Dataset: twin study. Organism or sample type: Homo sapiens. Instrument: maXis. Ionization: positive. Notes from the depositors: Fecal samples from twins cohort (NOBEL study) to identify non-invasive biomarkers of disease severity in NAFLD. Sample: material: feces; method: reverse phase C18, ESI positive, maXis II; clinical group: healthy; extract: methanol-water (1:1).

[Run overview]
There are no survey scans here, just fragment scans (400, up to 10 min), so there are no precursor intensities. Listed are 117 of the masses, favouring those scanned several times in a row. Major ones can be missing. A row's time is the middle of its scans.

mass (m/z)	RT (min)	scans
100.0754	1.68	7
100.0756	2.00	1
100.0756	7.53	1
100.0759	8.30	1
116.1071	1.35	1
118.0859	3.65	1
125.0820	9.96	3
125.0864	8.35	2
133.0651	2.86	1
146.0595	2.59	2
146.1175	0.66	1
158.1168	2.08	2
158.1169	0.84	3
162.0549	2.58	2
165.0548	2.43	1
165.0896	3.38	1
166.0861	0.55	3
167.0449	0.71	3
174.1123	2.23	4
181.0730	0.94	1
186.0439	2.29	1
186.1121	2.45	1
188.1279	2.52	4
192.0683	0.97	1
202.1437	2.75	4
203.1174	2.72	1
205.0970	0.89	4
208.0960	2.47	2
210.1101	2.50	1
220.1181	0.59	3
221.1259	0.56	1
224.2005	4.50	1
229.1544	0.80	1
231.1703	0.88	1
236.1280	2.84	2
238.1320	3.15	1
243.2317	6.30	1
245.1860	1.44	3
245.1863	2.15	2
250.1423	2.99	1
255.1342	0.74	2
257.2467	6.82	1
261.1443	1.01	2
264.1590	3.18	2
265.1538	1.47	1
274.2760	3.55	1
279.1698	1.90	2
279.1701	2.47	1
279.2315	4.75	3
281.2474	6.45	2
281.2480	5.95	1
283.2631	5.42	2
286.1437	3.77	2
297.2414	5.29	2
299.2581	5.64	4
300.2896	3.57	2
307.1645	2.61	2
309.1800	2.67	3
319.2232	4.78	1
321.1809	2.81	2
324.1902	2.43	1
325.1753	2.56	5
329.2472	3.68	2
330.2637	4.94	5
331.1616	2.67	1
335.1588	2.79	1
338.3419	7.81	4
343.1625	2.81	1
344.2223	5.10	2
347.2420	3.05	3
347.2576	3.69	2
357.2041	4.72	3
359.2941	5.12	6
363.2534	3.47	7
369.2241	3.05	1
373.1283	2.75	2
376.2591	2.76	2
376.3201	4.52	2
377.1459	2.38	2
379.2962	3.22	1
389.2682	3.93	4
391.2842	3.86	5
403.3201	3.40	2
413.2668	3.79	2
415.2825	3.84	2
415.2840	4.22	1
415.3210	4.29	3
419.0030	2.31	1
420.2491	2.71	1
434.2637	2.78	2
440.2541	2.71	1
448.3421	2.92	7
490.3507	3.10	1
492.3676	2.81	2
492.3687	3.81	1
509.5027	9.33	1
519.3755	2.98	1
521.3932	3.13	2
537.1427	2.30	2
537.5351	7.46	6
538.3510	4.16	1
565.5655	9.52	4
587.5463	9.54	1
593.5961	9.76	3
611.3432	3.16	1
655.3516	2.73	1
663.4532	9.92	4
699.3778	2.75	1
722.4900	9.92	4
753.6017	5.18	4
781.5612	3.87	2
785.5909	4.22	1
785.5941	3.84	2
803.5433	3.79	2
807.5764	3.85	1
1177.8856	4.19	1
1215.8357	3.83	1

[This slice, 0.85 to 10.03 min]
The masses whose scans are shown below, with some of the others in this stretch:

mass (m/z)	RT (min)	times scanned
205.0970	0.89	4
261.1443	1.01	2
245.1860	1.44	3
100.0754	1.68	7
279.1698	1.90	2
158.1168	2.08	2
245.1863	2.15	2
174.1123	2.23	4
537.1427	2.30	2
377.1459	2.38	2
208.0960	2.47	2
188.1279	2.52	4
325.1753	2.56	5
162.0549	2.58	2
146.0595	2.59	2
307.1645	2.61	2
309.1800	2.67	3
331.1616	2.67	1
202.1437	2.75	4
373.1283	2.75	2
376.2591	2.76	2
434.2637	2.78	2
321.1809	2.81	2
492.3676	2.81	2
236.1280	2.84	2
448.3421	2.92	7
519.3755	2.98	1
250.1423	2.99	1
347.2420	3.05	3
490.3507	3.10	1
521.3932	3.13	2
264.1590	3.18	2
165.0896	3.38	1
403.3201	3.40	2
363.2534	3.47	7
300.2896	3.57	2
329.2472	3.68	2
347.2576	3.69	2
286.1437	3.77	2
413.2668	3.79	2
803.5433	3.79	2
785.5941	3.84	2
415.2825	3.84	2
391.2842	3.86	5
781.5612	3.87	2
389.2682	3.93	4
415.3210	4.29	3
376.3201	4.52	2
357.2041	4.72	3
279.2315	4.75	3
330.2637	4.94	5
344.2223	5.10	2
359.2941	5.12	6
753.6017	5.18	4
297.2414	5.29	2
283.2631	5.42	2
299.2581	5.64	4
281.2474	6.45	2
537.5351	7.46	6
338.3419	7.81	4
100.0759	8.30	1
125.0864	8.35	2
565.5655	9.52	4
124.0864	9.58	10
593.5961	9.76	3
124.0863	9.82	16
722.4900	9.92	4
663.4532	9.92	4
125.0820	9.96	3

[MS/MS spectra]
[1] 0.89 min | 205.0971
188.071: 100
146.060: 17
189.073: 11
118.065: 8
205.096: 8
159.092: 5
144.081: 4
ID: C11H12N2O2, seen as [M+H]+. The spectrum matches Tryptophan, NC(Cc1c[nH]c2ccccc12)C(=O)O (MSI level 2). Could also be O=C(O)CNCc1c[nH]c2ccccc12. Belongs to Indoles and derivatives.
Peaks:
  118.065 = C8H8N+ (loss of C3H5NO2)
  144.081 = C10H10N+ (loss of CH3NO2)
  146.060 = C9H8NO+ (loss of C2H5NO)
  159.092 = C10H11N2+ (loss of CH2O2)
  188.071 = C11H10NO2+ (loss of NH3)
  205.096 = precursor

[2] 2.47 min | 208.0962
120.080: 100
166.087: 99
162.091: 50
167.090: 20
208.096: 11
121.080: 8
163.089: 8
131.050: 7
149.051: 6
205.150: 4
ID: C11H13NO3, seen as [M+H]+. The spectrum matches N-acetylphenylalanine, CC(=O)NC(Cc1ccccc1)C(=O)O (MSI level 2). (Carboxylic acids and derivatives).
Peaks:
  162.091 = C10H12NO+ (loss of CH2O2)
  166.087 = C9H12NO2+ (loss of C2H2O)
  208.096 = precursor

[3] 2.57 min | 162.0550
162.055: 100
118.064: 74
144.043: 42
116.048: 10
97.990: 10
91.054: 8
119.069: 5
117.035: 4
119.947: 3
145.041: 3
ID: [M+H]+ of Indole-3-carboxylic acid (C9H7NO2); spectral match. O=C(O)c1c[nH]c2ccccc12. Compound class: Organoheterocyclic compounds / Indoles and derivatives.
Peaks:
  91.054 = C7H7+ (loss of C2HNO2)
  118.064 = C8H8N+ (loss of CO2)
  144.043 = C9H6NO+ (loss of H2O)
  162.055 = precursor

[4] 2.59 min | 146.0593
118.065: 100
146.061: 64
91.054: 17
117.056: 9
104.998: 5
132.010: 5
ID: The ion is C9H8NO+.
Peaks:
  91.054 = C7H7+ (loss of C2HNO)
  118.065 = C8H8N+ (loss of CO)
  146.061 = precursor

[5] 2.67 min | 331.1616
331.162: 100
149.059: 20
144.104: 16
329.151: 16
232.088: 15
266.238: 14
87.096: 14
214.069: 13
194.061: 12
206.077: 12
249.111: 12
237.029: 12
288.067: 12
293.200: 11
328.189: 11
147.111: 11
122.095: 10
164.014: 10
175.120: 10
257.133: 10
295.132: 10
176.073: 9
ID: Ion formula probably C16H24N2NaO4+. Another ion of the same compound would help confirm this.

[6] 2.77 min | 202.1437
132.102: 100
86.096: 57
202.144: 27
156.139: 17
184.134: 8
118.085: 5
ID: Likely formula C10H19NO3 ([M+H]+, ion C10H20NO3+). Class: Carboxylic acids and derivatives.
Structure candidates for C10H19NO3 [M+H]+, most likely first:
  0.06 3-methyl-2-(2-methylpropanoylamino)pentanoic acid, CCC(C)C(NC(=O)C(C)C)C(=O)O
  0.04 C4:0 N-Acyl Leucine, CCCC(=O)NC(CC(C)C)C(=O)O
  0.90 something else
Peaks:
  86.096 = C5H12N+
  132.102 = C6H14NO2+ (loss of C4H6O)
  156.139 = C9H18NO+ (loss of CH2O2)
  184.134 = C10H18NO2+ (loss of H2O)
  202.144 = precursor

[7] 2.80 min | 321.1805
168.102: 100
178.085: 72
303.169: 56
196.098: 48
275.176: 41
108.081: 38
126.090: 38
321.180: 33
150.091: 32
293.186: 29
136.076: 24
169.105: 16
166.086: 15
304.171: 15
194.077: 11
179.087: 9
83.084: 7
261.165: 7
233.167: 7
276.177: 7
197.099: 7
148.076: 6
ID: Likely formula C17H24N2O4 ([M+H]+, ion C17H25N2O4+).
Peaks:
  108.081 = C7H10N+
  126.090 = C7H12NO+
  136.076 = C8H10NO+
  148.076 = C9H10NO+
  150.091 = C9H12NO+
  166.086 = C9H12NO2+
  168.102 = C9H14NO2+
  178.085 = C10H12NO2+
  275.176 = C16H23N2O2+ (loss of CH2O2)
  293.186 = C16H25N2O3+ (loss of CO)
  303.169 = C17H23N2O3+ (loss of H2O)
  321.180 = precursor

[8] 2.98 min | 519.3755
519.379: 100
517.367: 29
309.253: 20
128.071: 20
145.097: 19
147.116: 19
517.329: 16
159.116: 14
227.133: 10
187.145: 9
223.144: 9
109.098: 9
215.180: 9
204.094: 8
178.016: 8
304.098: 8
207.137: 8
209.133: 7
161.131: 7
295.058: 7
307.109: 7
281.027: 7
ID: Small ions: 147.116 C11H15+, 145.097 C6H13N2O2+, 128.071 C6H10NO2+. No confident formula. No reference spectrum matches.

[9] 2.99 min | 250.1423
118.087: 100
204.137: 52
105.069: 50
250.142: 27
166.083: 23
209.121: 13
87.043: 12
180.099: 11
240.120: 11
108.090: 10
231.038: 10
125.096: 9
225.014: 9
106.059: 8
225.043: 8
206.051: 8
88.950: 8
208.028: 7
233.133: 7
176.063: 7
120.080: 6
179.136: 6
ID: The ion is C14H20NO3+. This scan alone may not settle the call.
Peaks:
  105.069 = C8H9+
  118.087 = C5H12NO2+
  120.080 = C8H10N+
  125.096 = C8H13O+
  250.142 = precursor

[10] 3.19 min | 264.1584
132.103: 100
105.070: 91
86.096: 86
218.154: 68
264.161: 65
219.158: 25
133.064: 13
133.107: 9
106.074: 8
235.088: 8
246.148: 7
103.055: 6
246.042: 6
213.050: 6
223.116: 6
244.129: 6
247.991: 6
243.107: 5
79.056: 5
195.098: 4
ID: Likely formula C15H21NO3 ([M+H]+, ion C15H22NO3+). This scan alone may not settle the call.
Structure candidates for C15H21NO3 [M+H]+, most likely first:
  0.25 Phe-C6:0, CCCCCC(=O)NC(Cc1ccccc1)C(=O)O
  0.16 2-(4-methylpentanoylamino)-3-phenylpropanoic acid, CC(C)CCC(=O)NC(Cc1ccccc1)C(=O)O
  0.59 something else
Peaks:
  86.096 = C5H12N+
  103.055 = C8H7+
  105.070 = C8H9+
  218.154 = C14H20NO+ (loss of CH2O2)
  246.148 = C15H20NO2+ (loss of H2O)
  264.161 = precursor

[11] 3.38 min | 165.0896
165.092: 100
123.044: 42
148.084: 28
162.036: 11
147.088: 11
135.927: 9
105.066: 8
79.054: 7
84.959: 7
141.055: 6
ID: Small ions: 123.044 C7H7O2+, 79.054 C6H7+. No confident formula. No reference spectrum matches.

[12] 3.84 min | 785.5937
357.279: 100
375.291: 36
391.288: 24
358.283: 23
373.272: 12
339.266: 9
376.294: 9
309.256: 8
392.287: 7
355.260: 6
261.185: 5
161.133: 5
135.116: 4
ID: The ion is C48H81O8+. Class: Steroids and steroid derivatives.
Peaks:
  135.116 = C10H15+
  161.133 = C12H17+
  261.185 = C17H25O2+
  309.256 = C23H33+
  357.279 = C24H37O2+
  373.272 = C24H37O3+

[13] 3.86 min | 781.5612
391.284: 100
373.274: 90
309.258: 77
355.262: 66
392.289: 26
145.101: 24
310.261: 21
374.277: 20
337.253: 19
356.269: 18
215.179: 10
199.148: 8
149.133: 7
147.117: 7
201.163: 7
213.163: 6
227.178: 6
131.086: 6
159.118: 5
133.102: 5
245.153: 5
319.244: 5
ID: The ion is C48H77O8+. Class: Steroids and steroid derivatives.
Peaks:
  131.086 = C10H11+
  133.102 = C10H13+
  145.101 = C11H13+
  147.117 = C11H15+
  149.133 = C11H17+
  199.148 = C15H19+
  201.163 = C15H21+
  215.179 = C16H23+
  227.178 = C17H23+
  245.153 = C16H21O2+
  309.258 = C23H33+
  337.253 = C24H33O+
  355.262 = C24H35O2+
  373.274 = C24H37O3+
  391.284 = C24H39O4+

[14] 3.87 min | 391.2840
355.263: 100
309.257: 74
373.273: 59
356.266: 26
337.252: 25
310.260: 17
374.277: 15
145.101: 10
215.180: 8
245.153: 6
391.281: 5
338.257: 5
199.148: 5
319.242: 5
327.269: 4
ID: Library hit: 12-Ketolithocholic acid; C24H38O4; [M+H]+; CC(CCC(=O)O)C1CCC2C3CCC4CC(O)CCC4(C)C3CC(=O)C12C. (Lipids and lipid-like molecules > Steroids and steroid derivatives).
Peaks:
  145.101 = C11H13+
  199.148 = C15H19+
  215.180 = C16H23+
  245.153 = C16H21O2+
  309.257 = C23H33+
  319.242 = C24H31+
  327.269 = C23H35O+ (loss of CH2O2 + H2O)
  337.252 = C24H33O+ (loss of 3 H2O)
  355.263 = C24H35O2+ (loss of 2 H2O)
  373.273 = C24H37O3+ (loss of H2O)
  391.281 = precursor

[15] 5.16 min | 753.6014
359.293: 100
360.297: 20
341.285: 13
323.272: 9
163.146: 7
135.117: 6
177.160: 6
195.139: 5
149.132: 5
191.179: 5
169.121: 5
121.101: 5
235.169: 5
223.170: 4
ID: The ion is C48H81O6+. Class: Steroids and steroid derivatives.
Peaks:
  121.101 = C9H13+
  135.117 = C10H15+
  149.132 = C11H17+
  191.179 = C14H23+
  235.169 = C15H23O2+
  323.272 = C24H35+
  341.285 = C24H37O+
  359.293 = C24H39O2+

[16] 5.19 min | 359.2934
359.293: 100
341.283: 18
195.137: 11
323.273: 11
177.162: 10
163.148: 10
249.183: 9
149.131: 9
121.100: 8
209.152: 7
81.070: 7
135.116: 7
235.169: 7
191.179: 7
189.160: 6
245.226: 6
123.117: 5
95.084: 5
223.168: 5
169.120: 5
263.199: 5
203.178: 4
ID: The ion is C24H39O2+. Class: Steroids and steroid derivatives.
Peaks:
  81.070 = C6H9+
  121.100 = C9H13+
  123.117 = C9H15+
  135.116 = C10H15+
  163.148 = C12H19+
  191.179 = C14H23+
  195.137 = C12H19O2+
  223.168 = C14H23O2+
  235.169 = C15H23O2+
  245.226 = C18H29+
  323.273 = C24H35+ (loss of 2 H2O)
  341.283 = C24H37O+ (loss of H2O)
  359.293 = precursor

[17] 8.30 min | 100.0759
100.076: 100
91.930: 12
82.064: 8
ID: Ion formula probably C5H10NO+. This scan alone may not settle the call.

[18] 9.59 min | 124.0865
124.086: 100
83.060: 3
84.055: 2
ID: The ion is C6H10N3+.
Peaks:
  83.060 = C4H7N2+ (loss of C2H3N)
  84.055 = C3H6N3+ (loss of C3H4)
  124.086 = precursor

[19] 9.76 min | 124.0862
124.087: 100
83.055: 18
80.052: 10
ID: The ion is C6H10N3+. This scan alone may not settle the call.

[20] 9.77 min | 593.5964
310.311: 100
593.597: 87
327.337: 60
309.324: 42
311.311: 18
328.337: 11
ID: Ion formula probably C38H77N2O2+. The call may need more than this one scan.
Structure candidates for C38H76N2O2 [M+H]+, most likely first:
  0.36 CCCCCCCCCCCCCCCCCC(=O)NCCNC(=O)CCCCCCCCCCCCCCCCC
  0.64 something else
Peaks:
  310.311 = C20H40NO+
  327.337 = C20H43N2O+
  593.597 = precursor

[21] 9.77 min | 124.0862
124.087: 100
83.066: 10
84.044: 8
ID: The ion is C6H10N3+. This scan alone may not settle the call.

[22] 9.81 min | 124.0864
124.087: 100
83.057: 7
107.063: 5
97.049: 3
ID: Ion formula probably C6H10N3+.

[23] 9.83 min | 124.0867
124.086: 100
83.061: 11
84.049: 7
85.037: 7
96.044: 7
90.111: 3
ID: The ion is C6H10N3+.

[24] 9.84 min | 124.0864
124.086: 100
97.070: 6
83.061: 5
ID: The ion is C6H10N3+. This scan alone may not settle the call.

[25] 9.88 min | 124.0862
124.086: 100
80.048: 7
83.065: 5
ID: Likely formula C6H9N3 ([M+H]+, ion C6H10N3+). This scan alone may not settle the call.
Structure candidates for C6H9N3 [M+H]+, most likely first:
  0.35 2,5-dimethylpyrimidin-4-amine, Cc1ncc(C)c(N)n1
  0.13 3,3'-Iminobispropanenitrile, N#CCCNCCC#N
  0.52 something else
Peaks:
  80.048 = C5H6N+ (loss of CH4N2)
  124.086 = precursor

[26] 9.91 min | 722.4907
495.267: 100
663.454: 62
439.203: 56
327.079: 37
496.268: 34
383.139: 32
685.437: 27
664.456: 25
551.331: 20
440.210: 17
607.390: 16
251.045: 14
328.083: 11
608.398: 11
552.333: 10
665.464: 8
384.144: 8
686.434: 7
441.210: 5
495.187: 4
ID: Ion formula probably C44H69NO5P+.
Peaks:
  383.139 = C22H24O4P+
  439.203 = C26H32O4P+
  440.210 = C26H33O4P+•
  495.267 = C30H40O4P+
  607.390 = C38H56O4P+
  608.398 = C38H57O4P+•
  663.454 = C42H64O4P+ (loss of C2H5NO)

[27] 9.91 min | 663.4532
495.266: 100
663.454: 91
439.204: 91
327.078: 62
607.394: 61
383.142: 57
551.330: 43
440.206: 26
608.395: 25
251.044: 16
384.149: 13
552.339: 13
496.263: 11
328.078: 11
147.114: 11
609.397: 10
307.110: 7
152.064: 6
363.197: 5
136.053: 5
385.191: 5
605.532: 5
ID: Likely Tris(2,4-di-tert-butylphenyl)phosphate, CC(C)(C)c1ccc(OP(=O)(Oc2ccc(C(C)(C)C)cc2C(C)(C)C)Oc2ccc(C(C)(C)C)cc2C(C)(C)C)c(C(C)(C)C)c1 (C42H63O4P, [M+H]+). Class: Organic phosphoric acids and derivatives.
Structure candidates for C42H63O4P [M+H]+, most likely first:
  0.80 Tris(2,4-di-tert-butylphenyl)phosphate, CC(C)(C)c1ccc(OP(=O)(Oc2ccc(C(C)(C)C)cc2C(C)(C)C)Oc2ccc(C(C)(C)C)cc2C(C)(C)C)c(C(C)(C)C)c1
  0.20 something else
Peaks:
  307.110 = C16H20O4P+
  327.078 = C18H16O4P+
  383.142 = C22H24O4P+
  384.149 = C22H25O4P+•
  385.191 = C23H30O3P+
  439.204 = C26H32O4P+
  495.266 = C30H40O4P+
  551.330 = C34H48O4P+
  663.454 = precursor

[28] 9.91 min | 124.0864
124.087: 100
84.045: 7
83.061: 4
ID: The ion is C6H10N3+. This scan alone may not settle the call.

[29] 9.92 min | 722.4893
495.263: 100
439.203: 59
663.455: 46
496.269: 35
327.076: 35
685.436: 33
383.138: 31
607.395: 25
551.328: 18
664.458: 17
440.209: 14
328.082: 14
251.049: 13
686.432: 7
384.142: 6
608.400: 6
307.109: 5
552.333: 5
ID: Ion formula probably C44H69NO5P+.

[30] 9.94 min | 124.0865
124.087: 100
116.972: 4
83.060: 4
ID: The ion is C6H10N3+. This scan alone may not settle the call.

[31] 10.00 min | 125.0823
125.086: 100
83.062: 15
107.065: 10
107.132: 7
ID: The ion is C5H9N4+. This scan alone may not settle the call.

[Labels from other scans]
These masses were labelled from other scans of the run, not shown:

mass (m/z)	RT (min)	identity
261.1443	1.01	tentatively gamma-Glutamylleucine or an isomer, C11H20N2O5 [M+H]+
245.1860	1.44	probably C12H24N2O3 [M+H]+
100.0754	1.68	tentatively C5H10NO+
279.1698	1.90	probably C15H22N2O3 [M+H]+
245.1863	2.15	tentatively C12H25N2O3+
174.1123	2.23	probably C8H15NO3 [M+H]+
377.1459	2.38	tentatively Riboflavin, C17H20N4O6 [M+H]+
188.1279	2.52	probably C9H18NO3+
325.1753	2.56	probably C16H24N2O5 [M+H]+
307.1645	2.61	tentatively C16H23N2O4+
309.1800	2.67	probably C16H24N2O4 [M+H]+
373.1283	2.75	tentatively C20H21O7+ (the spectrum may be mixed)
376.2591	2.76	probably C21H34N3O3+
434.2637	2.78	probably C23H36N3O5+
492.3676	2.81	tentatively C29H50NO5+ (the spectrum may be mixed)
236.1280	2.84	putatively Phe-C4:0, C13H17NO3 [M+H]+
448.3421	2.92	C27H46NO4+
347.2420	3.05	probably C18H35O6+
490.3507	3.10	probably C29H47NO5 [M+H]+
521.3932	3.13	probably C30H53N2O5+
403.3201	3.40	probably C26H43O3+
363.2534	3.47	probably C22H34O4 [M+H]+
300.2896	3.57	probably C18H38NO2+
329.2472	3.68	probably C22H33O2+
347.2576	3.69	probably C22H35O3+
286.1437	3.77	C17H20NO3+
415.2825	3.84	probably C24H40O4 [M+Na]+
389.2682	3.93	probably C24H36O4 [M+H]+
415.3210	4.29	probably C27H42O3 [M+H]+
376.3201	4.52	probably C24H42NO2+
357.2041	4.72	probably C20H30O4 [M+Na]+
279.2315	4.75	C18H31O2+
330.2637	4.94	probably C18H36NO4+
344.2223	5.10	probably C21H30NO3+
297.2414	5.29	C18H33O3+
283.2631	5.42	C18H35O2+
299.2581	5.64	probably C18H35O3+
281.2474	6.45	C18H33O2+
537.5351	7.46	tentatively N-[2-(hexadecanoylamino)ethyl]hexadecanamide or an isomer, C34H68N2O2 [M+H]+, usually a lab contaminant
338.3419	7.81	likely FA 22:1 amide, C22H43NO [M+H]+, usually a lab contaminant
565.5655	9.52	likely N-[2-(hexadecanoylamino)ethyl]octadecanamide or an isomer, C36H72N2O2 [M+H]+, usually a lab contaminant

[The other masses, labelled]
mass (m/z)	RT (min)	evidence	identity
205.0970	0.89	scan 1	putatively Tryptophan or an isomer, C11H12N2O2 [M+H]+
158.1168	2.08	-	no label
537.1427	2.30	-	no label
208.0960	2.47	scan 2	putatively N-acetylphenylalanine, C11H13NO3 [M+H]+
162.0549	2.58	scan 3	putatively Indole-3-carboxylic acid, C9H7NO2 [M+H]+
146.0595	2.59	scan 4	C9H8NO+
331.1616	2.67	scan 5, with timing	probably [M+Na]+ of the molecule that gives 309.1800 (C16H24N2O4)
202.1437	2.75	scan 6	probably C10H19NO3 [M+H]+
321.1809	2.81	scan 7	probably C17H24N2O4 [M+H]+
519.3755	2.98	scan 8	no label
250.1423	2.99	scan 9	probably C14H20NO3+
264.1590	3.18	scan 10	probably C15H21NO3 [M+H]+
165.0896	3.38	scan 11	no label
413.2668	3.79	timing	probably [M+Na]+ of the molecule that gives 391.2842 (putatively 12-Ketolithocholic acid)
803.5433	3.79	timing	probably [2M+Na]+ of the molecule that gives 391.2842 (putatively 12-Ketolithocholic acid)
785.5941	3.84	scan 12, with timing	probably [2M+H]+ of the molecule that gives 415.2825 (C24H40O4)
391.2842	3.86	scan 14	putatively 12-Ketolithocholic acid, C24H38O4 [M+H]+
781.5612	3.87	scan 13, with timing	probably [2M+H]+ of the molecule that gives 391.2842 (putatively 12-Ketolithocholic acid)
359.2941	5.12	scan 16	C24H39O2+
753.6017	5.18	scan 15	C48H81O6+
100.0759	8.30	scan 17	tentatively C5H10NO+
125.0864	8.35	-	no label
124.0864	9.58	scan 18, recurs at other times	C6H10N3+ (perhaps background, or a peak's tail)
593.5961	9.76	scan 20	tentatively C38H77N2O2+
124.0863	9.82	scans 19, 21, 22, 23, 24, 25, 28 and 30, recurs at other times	probably C6H9N3 [M+H]+ (perhaps background, or a peak's tail)
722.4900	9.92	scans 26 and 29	tentatively C44H69NO5P+
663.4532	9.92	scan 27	likely Tris(2,4-di-tert-butylphenyl)phosphate, C42H63O4P [M+H]+, usually a lab contaminant
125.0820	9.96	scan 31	probably C5H9N4+

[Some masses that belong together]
- At 2.67 min, 2 masses probably come from one molecule, C16H24N2O4: 309.1800 [M+H]+ and 331.1616 [M+Na]+.
- At 3.84 min, 2 masses probably come from one molecule, C24H40O4: 415.2825 [M+Na]+ and 785.5941 [2M+H]+.
- At 3.86 min, 4 masses probably come from one molecule, putatively 12-Ketolithocholic acid (C24H38O4): 391.2842 [M+H]+, 413.2668 [M+Na]+, 781.5612 [2M+H]+ and 803.5433 [2M+Na]+.